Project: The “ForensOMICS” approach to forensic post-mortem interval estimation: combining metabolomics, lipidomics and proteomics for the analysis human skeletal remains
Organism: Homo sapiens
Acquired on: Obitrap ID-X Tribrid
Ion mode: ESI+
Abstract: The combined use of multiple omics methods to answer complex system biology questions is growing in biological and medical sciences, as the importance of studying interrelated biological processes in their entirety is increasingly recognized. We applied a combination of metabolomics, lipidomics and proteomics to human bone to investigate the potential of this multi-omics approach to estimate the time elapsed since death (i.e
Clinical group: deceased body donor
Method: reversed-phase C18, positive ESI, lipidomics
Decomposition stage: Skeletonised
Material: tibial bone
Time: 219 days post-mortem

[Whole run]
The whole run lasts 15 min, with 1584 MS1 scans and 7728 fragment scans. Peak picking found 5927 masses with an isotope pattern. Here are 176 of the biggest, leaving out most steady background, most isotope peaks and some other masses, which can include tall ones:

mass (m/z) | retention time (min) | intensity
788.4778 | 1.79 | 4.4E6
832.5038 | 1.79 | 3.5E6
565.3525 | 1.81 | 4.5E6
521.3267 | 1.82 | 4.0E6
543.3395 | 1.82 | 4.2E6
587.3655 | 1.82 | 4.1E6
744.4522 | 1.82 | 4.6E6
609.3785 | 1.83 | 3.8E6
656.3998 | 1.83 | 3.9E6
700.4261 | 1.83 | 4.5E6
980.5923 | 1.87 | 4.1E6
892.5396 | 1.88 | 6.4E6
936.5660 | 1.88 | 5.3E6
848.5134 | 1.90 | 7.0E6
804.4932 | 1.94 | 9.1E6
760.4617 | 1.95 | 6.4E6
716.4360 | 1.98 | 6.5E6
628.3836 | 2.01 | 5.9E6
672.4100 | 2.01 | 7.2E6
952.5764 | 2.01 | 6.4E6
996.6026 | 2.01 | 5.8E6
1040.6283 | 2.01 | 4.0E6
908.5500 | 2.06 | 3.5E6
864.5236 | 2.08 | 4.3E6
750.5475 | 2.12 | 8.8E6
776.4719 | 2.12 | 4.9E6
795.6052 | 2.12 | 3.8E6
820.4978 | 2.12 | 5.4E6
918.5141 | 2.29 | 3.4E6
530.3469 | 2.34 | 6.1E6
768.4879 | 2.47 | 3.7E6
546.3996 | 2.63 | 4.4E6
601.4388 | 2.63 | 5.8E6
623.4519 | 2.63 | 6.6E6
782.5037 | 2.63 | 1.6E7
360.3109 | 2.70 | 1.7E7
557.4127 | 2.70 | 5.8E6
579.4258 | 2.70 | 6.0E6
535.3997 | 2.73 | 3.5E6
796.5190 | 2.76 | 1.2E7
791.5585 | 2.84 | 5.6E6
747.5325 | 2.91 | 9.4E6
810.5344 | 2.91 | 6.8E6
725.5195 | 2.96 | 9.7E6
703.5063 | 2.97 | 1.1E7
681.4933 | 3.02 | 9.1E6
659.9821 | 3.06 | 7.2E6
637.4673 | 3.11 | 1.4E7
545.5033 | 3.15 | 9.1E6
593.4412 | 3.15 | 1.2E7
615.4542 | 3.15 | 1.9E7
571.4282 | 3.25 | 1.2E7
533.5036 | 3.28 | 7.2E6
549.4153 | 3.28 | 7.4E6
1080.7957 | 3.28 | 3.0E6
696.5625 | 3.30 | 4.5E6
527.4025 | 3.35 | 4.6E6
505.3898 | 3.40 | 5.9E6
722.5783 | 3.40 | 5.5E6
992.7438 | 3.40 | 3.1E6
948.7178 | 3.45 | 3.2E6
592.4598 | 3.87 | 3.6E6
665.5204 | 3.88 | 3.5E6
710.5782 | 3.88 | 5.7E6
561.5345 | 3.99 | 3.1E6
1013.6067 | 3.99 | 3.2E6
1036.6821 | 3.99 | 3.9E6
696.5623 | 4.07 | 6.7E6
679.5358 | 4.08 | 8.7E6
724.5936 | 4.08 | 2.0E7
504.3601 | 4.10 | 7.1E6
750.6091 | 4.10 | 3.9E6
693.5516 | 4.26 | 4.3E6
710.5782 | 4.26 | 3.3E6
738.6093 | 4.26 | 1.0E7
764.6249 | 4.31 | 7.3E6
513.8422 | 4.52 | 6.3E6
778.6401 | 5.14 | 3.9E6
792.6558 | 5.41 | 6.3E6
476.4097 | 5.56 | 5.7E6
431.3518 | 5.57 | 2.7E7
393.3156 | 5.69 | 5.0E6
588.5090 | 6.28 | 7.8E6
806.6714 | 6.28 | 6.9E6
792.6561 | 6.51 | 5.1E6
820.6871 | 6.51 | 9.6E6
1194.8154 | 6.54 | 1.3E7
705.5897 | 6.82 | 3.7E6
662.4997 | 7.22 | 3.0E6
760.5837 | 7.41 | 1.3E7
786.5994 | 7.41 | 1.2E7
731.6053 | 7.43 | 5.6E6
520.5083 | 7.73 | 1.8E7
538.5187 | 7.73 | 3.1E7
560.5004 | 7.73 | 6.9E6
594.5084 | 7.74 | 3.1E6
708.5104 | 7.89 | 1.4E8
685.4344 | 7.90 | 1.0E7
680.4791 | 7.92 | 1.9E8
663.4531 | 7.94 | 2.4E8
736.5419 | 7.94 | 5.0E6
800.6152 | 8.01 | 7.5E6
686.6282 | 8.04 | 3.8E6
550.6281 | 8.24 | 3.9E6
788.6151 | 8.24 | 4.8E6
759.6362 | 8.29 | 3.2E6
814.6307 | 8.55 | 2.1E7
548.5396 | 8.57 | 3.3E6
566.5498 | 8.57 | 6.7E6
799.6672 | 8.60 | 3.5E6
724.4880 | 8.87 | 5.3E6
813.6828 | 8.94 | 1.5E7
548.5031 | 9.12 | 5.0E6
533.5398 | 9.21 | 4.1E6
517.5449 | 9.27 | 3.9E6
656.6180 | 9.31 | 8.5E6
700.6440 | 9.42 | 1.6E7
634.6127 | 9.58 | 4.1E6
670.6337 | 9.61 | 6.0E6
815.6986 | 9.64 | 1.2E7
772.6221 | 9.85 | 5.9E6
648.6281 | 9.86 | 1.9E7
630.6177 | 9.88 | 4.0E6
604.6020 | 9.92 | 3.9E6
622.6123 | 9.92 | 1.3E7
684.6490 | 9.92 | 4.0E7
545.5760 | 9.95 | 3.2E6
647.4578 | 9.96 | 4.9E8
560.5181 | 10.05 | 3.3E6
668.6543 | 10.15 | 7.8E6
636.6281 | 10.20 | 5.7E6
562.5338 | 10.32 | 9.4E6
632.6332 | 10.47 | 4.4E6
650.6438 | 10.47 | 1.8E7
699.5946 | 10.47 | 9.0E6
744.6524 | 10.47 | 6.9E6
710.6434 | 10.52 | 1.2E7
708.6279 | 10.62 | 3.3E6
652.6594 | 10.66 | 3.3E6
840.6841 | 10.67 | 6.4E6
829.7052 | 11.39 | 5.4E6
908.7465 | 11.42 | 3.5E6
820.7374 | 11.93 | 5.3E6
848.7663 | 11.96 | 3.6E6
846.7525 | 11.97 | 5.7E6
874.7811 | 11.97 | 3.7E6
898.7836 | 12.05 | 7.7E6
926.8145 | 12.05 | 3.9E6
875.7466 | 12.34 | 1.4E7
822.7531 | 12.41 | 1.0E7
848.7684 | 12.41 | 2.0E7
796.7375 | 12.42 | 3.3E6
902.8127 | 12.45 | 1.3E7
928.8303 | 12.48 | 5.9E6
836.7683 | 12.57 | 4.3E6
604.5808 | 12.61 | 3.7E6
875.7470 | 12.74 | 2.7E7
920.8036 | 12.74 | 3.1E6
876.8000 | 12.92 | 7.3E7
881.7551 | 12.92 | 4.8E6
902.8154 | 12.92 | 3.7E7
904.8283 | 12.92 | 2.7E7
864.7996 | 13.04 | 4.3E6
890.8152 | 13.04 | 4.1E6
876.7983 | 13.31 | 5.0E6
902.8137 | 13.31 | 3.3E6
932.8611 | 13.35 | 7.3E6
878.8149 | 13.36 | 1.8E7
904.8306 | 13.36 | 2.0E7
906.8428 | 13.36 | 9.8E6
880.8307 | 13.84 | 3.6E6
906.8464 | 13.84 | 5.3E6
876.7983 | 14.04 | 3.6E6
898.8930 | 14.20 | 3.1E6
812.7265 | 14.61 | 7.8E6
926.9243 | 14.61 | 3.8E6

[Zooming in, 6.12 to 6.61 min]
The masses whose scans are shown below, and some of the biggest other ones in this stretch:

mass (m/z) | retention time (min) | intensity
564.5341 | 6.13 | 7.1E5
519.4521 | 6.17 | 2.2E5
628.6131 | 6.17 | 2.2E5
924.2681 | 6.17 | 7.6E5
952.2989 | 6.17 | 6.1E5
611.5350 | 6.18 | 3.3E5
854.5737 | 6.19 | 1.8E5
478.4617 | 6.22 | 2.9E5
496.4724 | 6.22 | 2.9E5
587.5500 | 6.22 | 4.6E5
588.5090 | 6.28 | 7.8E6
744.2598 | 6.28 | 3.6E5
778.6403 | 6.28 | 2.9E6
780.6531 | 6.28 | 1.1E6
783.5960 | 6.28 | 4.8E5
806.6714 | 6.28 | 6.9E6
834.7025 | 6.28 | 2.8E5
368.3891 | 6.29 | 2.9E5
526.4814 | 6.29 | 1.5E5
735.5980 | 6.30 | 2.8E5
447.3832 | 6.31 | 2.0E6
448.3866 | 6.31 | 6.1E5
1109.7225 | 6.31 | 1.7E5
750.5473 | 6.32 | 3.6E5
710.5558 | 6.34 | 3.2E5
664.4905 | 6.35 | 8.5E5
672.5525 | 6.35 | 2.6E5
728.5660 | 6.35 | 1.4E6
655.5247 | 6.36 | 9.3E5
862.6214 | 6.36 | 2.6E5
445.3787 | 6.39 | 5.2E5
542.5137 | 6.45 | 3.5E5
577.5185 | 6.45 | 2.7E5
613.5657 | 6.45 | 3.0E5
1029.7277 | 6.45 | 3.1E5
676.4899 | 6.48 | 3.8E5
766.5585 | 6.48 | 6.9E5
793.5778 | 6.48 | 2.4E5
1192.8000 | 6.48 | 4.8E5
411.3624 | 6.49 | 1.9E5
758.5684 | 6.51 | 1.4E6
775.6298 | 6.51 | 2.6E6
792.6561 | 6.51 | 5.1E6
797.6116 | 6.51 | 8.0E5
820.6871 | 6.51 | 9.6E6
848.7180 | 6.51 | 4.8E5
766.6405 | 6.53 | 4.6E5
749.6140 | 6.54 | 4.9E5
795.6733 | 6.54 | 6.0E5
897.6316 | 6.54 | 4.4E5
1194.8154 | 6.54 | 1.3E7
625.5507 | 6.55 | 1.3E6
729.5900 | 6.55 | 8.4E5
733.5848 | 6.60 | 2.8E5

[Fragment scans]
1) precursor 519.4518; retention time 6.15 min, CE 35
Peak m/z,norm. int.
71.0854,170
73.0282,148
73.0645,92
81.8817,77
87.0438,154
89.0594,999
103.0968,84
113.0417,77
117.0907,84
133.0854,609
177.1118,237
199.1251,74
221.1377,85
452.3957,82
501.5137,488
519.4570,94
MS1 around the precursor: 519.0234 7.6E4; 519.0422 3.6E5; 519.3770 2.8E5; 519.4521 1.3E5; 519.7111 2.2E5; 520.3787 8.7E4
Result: Small ions: 117.0907 C6H13O2+, 89.0594 C4H9O2+, 87.0438 C4H7O2+, 73.0645 C4H9O+, 73.0282 C3H5O2+, 71.0854 C5H11+. Commonly read as 89.0594 (polyethylene glycol unit), though other structures fit. Formula: undetermined. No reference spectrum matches. The spectrum may be mixed.

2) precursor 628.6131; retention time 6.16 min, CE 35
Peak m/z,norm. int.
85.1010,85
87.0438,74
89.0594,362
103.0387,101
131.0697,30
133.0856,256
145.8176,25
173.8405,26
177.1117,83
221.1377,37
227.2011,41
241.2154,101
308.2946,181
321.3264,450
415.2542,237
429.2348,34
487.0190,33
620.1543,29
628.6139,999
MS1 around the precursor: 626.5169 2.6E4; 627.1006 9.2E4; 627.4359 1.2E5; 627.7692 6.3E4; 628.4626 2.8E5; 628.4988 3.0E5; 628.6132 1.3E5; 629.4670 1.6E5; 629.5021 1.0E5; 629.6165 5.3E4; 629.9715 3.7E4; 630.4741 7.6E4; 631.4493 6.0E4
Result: Ion formula probably C41H78N3O+. A better scan would help confirm this. The spectrum may be mixed.

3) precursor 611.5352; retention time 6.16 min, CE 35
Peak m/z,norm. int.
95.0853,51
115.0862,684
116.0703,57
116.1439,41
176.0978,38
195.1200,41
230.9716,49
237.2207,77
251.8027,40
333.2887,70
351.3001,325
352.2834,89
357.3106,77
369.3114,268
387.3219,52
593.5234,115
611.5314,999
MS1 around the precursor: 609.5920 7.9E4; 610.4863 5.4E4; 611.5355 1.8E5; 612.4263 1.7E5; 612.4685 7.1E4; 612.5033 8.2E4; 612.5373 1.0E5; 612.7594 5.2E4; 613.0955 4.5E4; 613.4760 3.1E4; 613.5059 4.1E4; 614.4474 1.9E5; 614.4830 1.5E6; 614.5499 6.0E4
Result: C36H71N2O5+; most likely C36H70N2O5 as [M+H]+. No structure assigned.
Annotated peaks: 611.5314 C36H71N2O5+ (precursor); 593.5234 C36H69N2O4+ (loss of H2O); 387.3219 C21H43N2O4+; 369.3114 C21H41N2O3+; 357.3106 C20H41N2O3+; 352.2834 C21H38NO3+; 351.3001 C21H39N2O2+; 333.2887 C21H37N2O+; 237.2207 C16H29O+; 116.1439 C7H18N+; 116.0703 C5H10NO2+; 115.0862 C5H11N2O+; 95.0853 C7H11+
Ranked candidates for C36H70N2O5 [M+H]+: 0.08 CCCCCCCCCCCCCC(CC(=O)NC(CCCN)C(=O)O)OC(=O)CCCCCCCCCCCC(C)C (in silico); 0.03 CCCCCCCCCCCCCCC(=O)OC(CCCCCCCCCCCCC)CC(=O)NC(CCCN)C(=O)O (in silico); 0.03 CC(C)CCCCCCCCCCCC(=O)OC(CCCCCCCCCCC(C)C)CC(=O)NC(CCCN)C(=O)O (in silico); 0.86 something else

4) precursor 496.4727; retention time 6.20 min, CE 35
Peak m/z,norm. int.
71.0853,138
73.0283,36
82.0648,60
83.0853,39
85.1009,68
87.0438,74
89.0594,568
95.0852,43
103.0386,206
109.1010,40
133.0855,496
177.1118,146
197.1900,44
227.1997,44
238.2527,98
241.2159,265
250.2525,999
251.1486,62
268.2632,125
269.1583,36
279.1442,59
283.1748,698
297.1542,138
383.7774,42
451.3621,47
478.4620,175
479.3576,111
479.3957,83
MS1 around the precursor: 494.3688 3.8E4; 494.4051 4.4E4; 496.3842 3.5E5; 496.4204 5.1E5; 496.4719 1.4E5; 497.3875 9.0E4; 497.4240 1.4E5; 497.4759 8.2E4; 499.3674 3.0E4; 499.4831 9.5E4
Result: Small ions: 103.0386 C4H7O3+, 89.0594 C4H9O2+, 87.0438 C4H7O2+, 85.1009 C6H13+, 82.0648 C5H8N+, 71.0853 C5H11+. Commonly read as 89.0594 (polyethylene glycol unit), though other structures fit. Formula: undetermined. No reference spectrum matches. The spectrum may be mixed.

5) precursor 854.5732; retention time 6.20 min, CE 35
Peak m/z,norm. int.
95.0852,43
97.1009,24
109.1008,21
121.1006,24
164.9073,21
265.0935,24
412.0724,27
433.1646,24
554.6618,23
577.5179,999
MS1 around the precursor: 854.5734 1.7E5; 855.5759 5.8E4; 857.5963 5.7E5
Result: Fragments are those of a phosphatidylinositol. Mass fits PI 34:1, C43H81O13P, as [M+NH4]+. Sum composition; the individual chains are not resolved.
Annotated peaks: 577.5179 C37H69O4+; 95.0852 C7H11+

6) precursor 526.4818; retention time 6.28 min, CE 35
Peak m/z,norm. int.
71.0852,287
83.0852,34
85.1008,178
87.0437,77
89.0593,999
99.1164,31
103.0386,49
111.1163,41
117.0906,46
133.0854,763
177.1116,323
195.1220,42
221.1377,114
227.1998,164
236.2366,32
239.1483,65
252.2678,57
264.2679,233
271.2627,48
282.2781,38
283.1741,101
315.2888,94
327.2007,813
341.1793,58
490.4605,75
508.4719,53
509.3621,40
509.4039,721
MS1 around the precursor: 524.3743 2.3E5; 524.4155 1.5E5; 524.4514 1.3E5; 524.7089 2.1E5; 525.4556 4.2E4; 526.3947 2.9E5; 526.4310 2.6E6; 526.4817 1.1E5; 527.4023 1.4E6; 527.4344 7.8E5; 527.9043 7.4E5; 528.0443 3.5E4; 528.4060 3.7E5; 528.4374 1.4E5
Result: Ion formula probably C32H64NO4+. The call may need more than this one scan. The spectrum may be mixed.
Annotated peaks: 508.4719 C32H62NO3+ (loss of H2O); 490.4605 C32H60NO2+ (loss of 2 H2O); 315.2888 C19H39O3+; 271.2627 C17H35O2+; 264.2679 C18H34N+; 252.2678 C17H34N+; 227.1998 C14H27O2+; 117.0906 C6H13O2+; 111.1163 C8H15+; 103.0386 C4H7O3+; 87.0437 C4H7O2+; 85.1008 C6H13+; 71.0852 C5H11+

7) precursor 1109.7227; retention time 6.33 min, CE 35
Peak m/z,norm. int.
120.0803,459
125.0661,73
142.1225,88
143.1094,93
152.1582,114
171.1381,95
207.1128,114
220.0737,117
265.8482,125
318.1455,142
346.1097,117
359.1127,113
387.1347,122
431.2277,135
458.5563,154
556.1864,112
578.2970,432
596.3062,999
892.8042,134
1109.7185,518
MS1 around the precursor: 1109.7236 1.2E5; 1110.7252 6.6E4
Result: Small ions: 171.1381 C10H19O2+, 142.1225 C8H16NO+, 120.0803 C8H10N+. Commonly read as 120.0803 (phenylalanine immonium), though other structures fit. Formula: undetermined. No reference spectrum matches.

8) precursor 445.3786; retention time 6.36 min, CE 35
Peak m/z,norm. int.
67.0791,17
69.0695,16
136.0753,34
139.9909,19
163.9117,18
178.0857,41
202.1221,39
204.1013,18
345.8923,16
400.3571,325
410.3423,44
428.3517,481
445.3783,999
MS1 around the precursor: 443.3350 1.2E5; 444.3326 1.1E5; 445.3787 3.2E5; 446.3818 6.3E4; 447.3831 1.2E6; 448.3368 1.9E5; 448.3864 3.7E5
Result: Formula only (level 4): C28H48N2O2, [M+H]+.
Annotated peaks: 445.3783 C28H49N2O2+ (precursor); 428.3517 C28H46NO2+ (loss of NH3); 400.3571 C27H46NO+ (loss of CH3NO); 202.1221 C13H16NO+; 178.0857 C10H12NO2+; 136.0753 C8H10NO+

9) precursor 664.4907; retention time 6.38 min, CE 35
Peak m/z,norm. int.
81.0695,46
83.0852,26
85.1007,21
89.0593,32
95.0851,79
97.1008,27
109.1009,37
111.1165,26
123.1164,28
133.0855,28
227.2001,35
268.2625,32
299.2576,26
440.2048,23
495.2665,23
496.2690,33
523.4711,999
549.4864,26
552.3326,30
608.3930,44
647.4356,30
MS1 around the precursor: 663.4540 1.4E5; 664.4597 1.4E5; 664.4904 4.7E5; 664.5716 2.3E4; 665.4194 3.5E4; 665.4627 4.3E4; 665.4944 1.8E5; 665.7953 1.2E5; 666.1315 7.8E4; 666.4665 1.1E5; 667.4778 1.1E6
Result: Level 3: PE 30:0 | C35H70NO8P | [M+H]+.
Annotated peaks: 523.4711 C33H63O4+; 95.0851 C7H11+; 81.0695 C6H9+

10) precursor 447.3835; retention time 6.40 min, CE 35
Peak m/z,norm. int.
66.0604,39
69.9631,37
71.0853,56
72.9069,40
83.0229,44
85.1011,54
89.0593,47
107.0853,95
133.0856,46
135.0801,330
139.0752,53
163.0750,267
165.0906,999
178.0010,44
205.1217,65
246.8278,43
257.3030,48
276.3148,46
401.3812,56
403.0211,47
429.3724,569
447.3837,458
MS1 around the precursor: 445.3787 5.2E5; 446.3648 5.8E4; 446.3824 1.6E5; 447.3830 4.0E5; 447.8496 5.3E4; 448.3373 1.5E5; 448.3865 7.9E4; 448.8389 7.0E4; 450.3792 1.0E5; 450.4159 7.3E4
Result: The ion is C29H51O3+.
Annotated peaks: 447.3837 C29H51O3+ (precursor); 429.3724 C29H49O2+ (loss of H2O); 205.1217 C13H17O2+; 165.0906 C10H13O2+; 163.0750 C10H11O2+; 139.0752 C8H11O2+; 135.0801 C9H11O+; 107.0853 C8H11+; 85.1011 C6H13+; 71.0853 C5H11+

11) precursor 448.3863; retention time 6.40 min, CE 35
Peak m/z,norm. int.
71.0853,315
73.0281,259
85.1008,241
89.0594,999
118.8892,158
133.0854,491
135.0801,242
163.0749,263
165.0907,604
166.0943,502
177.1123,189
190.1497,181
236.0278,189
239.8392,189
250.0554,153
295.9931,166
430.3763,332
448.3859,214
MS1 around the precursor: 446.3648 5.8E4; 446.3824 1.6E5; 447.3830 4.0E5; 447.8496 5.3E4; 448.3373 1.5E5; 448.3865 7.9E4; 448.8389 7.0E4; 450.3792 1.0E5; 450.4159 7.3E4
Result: Ion formula probably C29H51O3+. The selected precursor is its M+1 isotope peak. The spectrum may be mixed.

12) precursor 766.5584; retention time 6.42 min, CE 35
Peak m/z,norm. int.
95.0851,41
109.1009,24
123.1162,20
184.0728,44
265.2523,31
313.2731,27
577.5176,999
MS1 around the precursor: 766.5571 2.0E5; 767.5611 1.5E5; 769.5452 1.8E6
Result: Fragments are those of a phosphatidylglycerol (or its isomer BMP). Mass fits PG 34:1, C40H77O10P, as [M+NH4]+.
Annotated peaks: 577.5176 C37H69O4+; 95.0851 C7H11+

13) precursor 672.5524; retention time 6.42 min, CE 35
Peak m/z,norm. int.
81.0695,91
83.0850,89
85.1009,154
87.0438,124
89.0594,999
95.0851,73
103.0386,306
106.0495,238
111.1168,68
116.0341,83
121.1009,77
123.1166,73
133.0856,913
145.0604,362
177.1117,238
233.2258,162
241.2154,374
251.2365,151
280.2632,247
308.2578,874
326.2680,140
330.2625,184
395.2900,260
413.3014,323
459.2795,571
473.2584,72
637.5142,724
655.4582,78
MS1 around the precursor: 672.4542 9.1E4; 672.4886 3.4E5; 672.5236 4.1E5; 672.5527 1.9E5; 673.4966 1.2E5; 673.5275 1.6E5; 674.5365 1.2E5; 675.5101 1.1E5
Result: C37H74N3O7+; most likely C37H70N2O7 as [M+NH4]+. No structure assigned.
Annotated peaks: 637.5142 C37H69N2O6+ (loss of H2O + NH3); 413.3014 C22H41N2O5+; 330.2625 C18H36NO4+; 326.2680 C19H36NO3+; 308.2578 C19H34NO2+; 280.2632 C18H34NO+; 251.2365 C17H31O+; 241.2154 C15H29O2+; 233.2258 C17H29+; 145.0604 C5H9N2O3+; 123.1166 C9H15+; 121.1009 C9H13+; 116.0341 C4H6NO3+; 111.1168 C8H15+; 106.0495 C3H8NO3+; 103.0386 C4H7O3+; 95.0851 C7H11+; 87.0438 C4H7O2+; 85.1009 C6H13+; 83.0850 C6H11+; 81.0695 C6H9+

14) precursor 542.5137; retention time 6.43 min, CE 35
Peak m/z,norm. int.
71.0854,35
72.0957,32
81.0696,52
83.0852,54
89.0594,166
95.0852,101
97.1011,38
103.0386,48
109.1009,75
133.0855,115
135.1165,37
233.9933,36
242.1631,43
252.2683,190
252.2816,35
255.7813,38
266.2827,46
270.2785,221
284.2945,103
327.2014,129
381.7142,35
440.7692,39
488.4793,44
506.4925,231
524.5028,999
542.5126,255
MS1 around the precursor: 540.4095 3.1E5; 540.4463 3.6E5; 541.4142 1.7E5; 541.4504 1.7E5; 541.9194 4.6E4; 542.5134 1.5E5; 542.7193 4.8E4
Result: C33H68NO4+; most likely C33H67NO4 as [M+H]+. No structure assigned.
Annotated peaks: 542.5126 C33H68NO4+ (precursor); 524.5028 C33H66NO3+ (loss of H2O); 506.4925 C33H64NO2+ (loss of 2 H2O); 488.4793 C33H62NO+ (loss of 3 H2O); 284.2945 C18H38NO+; 270.2785 C17H36NO+; 266.2827 C18H36N+; 252.2683 C17H34N+; 109.1009 C8H13+; 103.0386 C4H7O3+; 95.0852 C7H11+; 83.0852 C6H11+; 81.0696 C6H9+

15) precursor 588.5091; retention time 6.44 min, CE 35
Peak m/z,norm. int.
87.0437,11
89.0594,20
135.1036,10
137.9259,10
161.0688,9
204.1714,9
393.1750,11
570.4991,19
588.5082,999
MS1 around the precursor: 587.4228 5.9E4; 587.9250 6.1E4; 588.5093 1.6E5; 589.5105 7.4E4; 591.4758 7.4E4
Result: Best formula C34H70NO4P as [M+H]+; not identified further.
Annotated peaks: 588.5082 C34H71NO4P+ (precursor); 570.4991 C34H69NO3P+ (loss of H2O); 135.1036 C9H13N+•

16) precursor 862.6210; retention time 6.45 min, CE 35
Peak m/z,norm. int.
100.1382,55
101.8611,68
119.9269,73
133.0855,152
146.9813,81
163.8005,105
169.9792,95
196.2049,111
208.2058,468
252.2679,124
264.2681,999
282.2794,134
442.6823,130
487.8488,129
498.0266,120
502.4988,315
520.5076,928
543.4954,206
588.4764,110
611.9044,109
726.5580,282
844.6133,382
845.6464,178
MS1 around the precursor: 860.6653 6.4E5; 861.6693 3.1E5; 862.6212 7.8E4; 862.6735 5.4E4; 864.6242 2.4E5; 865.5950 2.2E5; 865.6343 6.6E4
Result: C46H88NO13+; most likely C46H87NO13 as [M+H]+. No structure assigned.
Annotated peaks: 844.6133 C46H86NO12+ (loss of H2O); 543.4954 C33H67O5+; 520.5076 C34H66NO2+; 282.2794 C18H36NO+; 264.2681 C18H34N+; 252.2679 C17H34N+; 208.2058 C14H26N+; 196.2049 C13H26N+

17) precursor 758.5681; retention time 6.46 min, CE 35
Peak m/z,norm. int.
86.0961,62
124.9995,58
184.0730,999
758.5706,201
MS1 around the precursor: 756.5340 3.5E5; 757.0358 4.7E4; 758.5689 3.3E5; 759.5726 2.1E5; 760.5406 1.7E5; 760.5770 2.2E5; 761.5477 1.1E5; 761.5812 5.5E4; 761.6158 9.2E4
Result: [M+H]+ of PC 34:2, C42H80NO8P.
Annotated peaks: 758.5706 C42H81NO8P+ (precursor); 184.0730 C5H15NO4P+; 124.9995 C2H6O4P+; 86.0961 C5H12N+

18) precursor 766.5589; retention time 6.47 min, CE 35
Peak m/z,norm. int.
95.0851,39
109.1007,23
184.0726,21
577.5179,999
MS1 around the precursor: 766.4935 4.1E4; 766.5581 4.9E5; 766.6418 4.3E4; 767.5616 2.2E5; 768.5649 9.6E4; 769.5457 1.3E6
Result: Level 3: PG 34:1 | C40H77O10P | [M+NH4]+.
Annotated peaks: 577.5179 C37H69O4+

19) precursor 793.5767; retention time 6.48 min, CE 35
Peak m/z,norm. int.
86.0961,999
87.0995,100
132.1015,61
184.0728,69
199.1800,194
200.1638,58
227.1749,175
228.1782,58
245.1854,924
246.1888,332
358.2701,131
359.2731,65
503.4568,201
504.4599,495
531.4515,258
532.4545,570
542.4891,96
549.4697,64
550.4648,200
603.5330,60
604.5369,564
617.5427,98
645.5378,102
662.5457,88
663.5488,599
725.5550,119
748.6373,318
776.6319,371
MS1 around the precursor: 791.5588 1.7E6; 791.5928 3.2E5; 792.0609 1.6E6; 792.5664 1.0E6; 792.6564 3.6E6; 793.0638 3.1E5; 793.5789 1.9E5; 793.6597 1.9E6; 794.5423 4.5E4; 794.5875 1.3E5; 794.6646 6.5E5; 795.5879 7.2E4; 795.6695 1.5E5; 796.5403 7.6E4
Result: Small ions: 132.1015 C6H14NO2+, 86.0961 C5H12N+. Formula: undetermined. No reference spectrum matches. The spectrum may be mixed.

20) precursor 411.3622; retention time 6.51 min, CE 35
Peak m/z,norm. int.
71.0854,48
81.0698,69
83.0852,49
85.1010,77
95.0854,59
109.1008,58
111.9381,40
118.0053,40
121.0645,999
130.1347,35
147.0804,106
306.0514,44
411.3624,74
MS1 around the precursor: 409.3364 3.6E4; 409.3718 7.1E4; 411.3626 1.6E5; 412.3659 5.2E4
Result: The ion is C29H47O+.
Annotated peaks: 411.3624 C29H47O+ (precursor); 147.0804 C10H11O+; 121.0645 C8H9O+; 109.1008 C8H13+; 95.0854 C7H11+; 85.1010 C6H13+; 83.0852 C6H11+; 81.0698 C6H9+; 71.0854 C5H11+
Ranked candidates for C29H46O [M+H]+: 0.40 stigmast-1,4-dien-3-one, CCC(CCC(C)C1CCC2C3CCC4=CC(=O)C=CC4(C)C3CCC12C)C(C)C; 0.04 5DFB5B8A-B23B-476A-A16D-E3081D5A7195, CCC(CCC(C)C1CCC2C3CCC4=CC=CC(=O)C4(C)C3CCC12C)C(C)C; 0.56 something else

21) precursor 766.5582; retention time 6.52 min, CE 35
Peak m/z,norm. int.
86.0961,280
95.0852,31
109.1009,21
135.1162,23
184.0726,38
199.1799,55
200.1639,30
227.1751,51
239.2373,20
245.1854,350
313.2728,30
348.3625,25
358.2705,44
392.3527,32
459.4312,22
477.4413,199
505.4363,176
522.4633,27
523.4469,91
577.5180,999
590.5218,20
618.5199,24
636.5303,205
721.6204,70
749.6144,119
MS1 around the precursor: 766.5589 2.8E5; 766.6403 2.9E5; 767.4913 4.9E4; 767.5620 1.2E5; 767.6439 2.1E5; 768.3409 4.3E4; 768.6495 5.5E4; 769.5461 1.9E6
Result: Ion formula probably C40H81NO10P+. The spectrum may be mixed.
Annotated peaks: 636.5303 C35H75NO6P+; 577.5180 C37H69O4+; 523.4469 C29H64O5P+; 505.4363 C29H62O4P+; 477.4413 C28H62O3P+

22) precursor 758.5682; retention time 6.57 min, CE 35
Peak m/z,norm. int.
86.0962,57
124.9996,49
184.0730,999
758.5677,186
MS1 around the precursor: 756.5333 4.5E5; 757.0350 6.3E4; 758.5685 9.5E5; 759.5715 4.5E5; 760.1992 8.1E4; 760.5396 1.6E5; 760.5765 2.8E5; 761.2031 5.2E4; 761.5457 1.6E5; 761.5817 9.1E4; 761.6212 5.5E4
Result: [M+H]+ of PC 34:2, C42H80NO8P.
Annotated peaks: 758.5677 C42H81NO8P+ (precursor); 184.0730 C5H15NO4P+; 124.9996 C2H6O4P+; 86.0962 C5H12N+

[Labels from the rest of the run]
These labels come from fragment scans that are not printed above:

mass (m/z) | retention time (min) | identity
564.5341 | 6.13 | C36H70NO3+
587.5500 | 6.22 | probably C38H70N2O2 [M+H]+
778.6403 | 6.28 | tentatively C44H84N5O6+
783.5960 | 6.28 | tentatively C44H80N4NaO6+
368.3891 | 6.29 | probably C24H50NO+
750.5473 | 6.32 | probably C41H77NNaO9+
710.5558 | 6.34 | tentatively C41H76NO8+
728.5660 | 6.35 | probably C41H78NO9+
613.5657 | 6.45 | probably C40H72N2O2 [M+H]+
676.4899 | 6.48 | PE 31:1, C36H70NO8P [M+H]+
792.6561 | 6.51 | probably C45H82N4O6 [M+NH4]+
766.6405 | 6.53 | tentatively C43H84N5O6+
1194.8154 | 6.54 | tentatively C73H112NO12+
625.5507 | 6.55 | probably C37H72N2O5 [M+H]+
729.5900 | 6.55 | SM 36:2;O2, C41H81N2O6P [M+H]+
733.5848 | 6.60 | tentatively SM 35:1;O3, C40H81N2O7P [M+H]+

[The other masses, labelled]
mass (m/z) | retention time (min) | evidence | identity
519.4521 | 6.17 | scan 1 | unknown
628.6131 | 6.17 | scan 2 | tentatively C41H78N3O+ (the spectrum may be mixed)
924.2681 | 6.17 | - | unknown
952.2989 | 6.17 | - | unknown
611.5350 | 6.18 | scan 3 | probably C36H70N2O5 [M+H]+
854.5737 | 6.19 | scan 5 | PI 34:1, C43H81O13P [M+NH4]+
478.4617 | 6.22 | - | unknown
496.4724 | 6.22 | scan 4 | unknown
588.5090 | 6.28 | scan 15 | probably C34H70NO4P [M+H]+
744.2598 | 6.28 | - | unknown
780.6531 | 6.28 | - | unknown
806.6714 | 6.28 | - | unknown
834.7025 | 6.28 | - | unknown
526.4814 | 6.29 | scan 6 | tentatively C32H64NO4+ (the spectrum may be mixed)
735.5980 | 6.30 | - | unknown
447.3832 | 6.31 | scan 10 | C29H51O3+
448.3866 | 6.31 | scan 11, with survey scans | probably an isotope peak of 447.3832
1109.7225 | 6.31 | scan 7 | unknown
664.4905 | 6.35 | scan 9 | PE 30:0, C35H70NO8P [M+H]+
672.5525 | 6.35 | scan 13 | probably C37H70N2O7 [M+NH4]+
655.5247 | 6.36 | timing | probably [M+H]+ of the molecule that gives 672.5525 (C37H70N2O7)
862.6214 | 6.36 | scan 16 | probably C46H87NO13 [M+H]+
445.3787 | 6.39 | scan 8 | probably C28H48N2O2 [M+H]+
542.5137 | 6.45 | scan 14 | probably C33H67NO4 [M+H]+
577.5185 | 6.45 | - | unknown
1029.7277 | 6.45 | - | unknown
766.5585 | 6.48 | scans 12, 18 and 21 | PG 34:1 or its isomer BMP, C40H77O10P [M+NH4]+
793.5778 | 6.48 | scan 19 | unknown
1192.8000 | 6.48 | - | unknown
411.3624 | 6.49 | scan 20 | C29H47O+
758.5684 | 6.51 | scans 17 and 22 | PC 34:2, C42H80NO8P [M+H]+
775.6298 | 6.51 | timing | probably [M+H]+ of the molecule that gives 792.6561 (C45H82N4O6)
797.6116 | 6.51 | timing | probably [M+Na]+ of the molecule that gives 792.6561 (C45H82N4O6)
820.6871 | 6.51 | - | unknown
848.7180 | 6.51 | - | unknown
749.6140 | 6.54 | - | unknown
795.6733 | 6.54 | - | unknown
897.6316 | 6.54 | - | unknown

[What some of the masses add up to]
- At 6.35 min, 2 masses probably come from one molecule, C37H70N2O7: 672.5525 [M+NH4]+ and 655.5247 [M+H]+.
- At 6.51 min, 3 masses probably come from one molecule, C45H82N4O6: 792.6561 [M+NH4]+, 775.6298 [M+H]+ and 797.6116 [M+Na]+.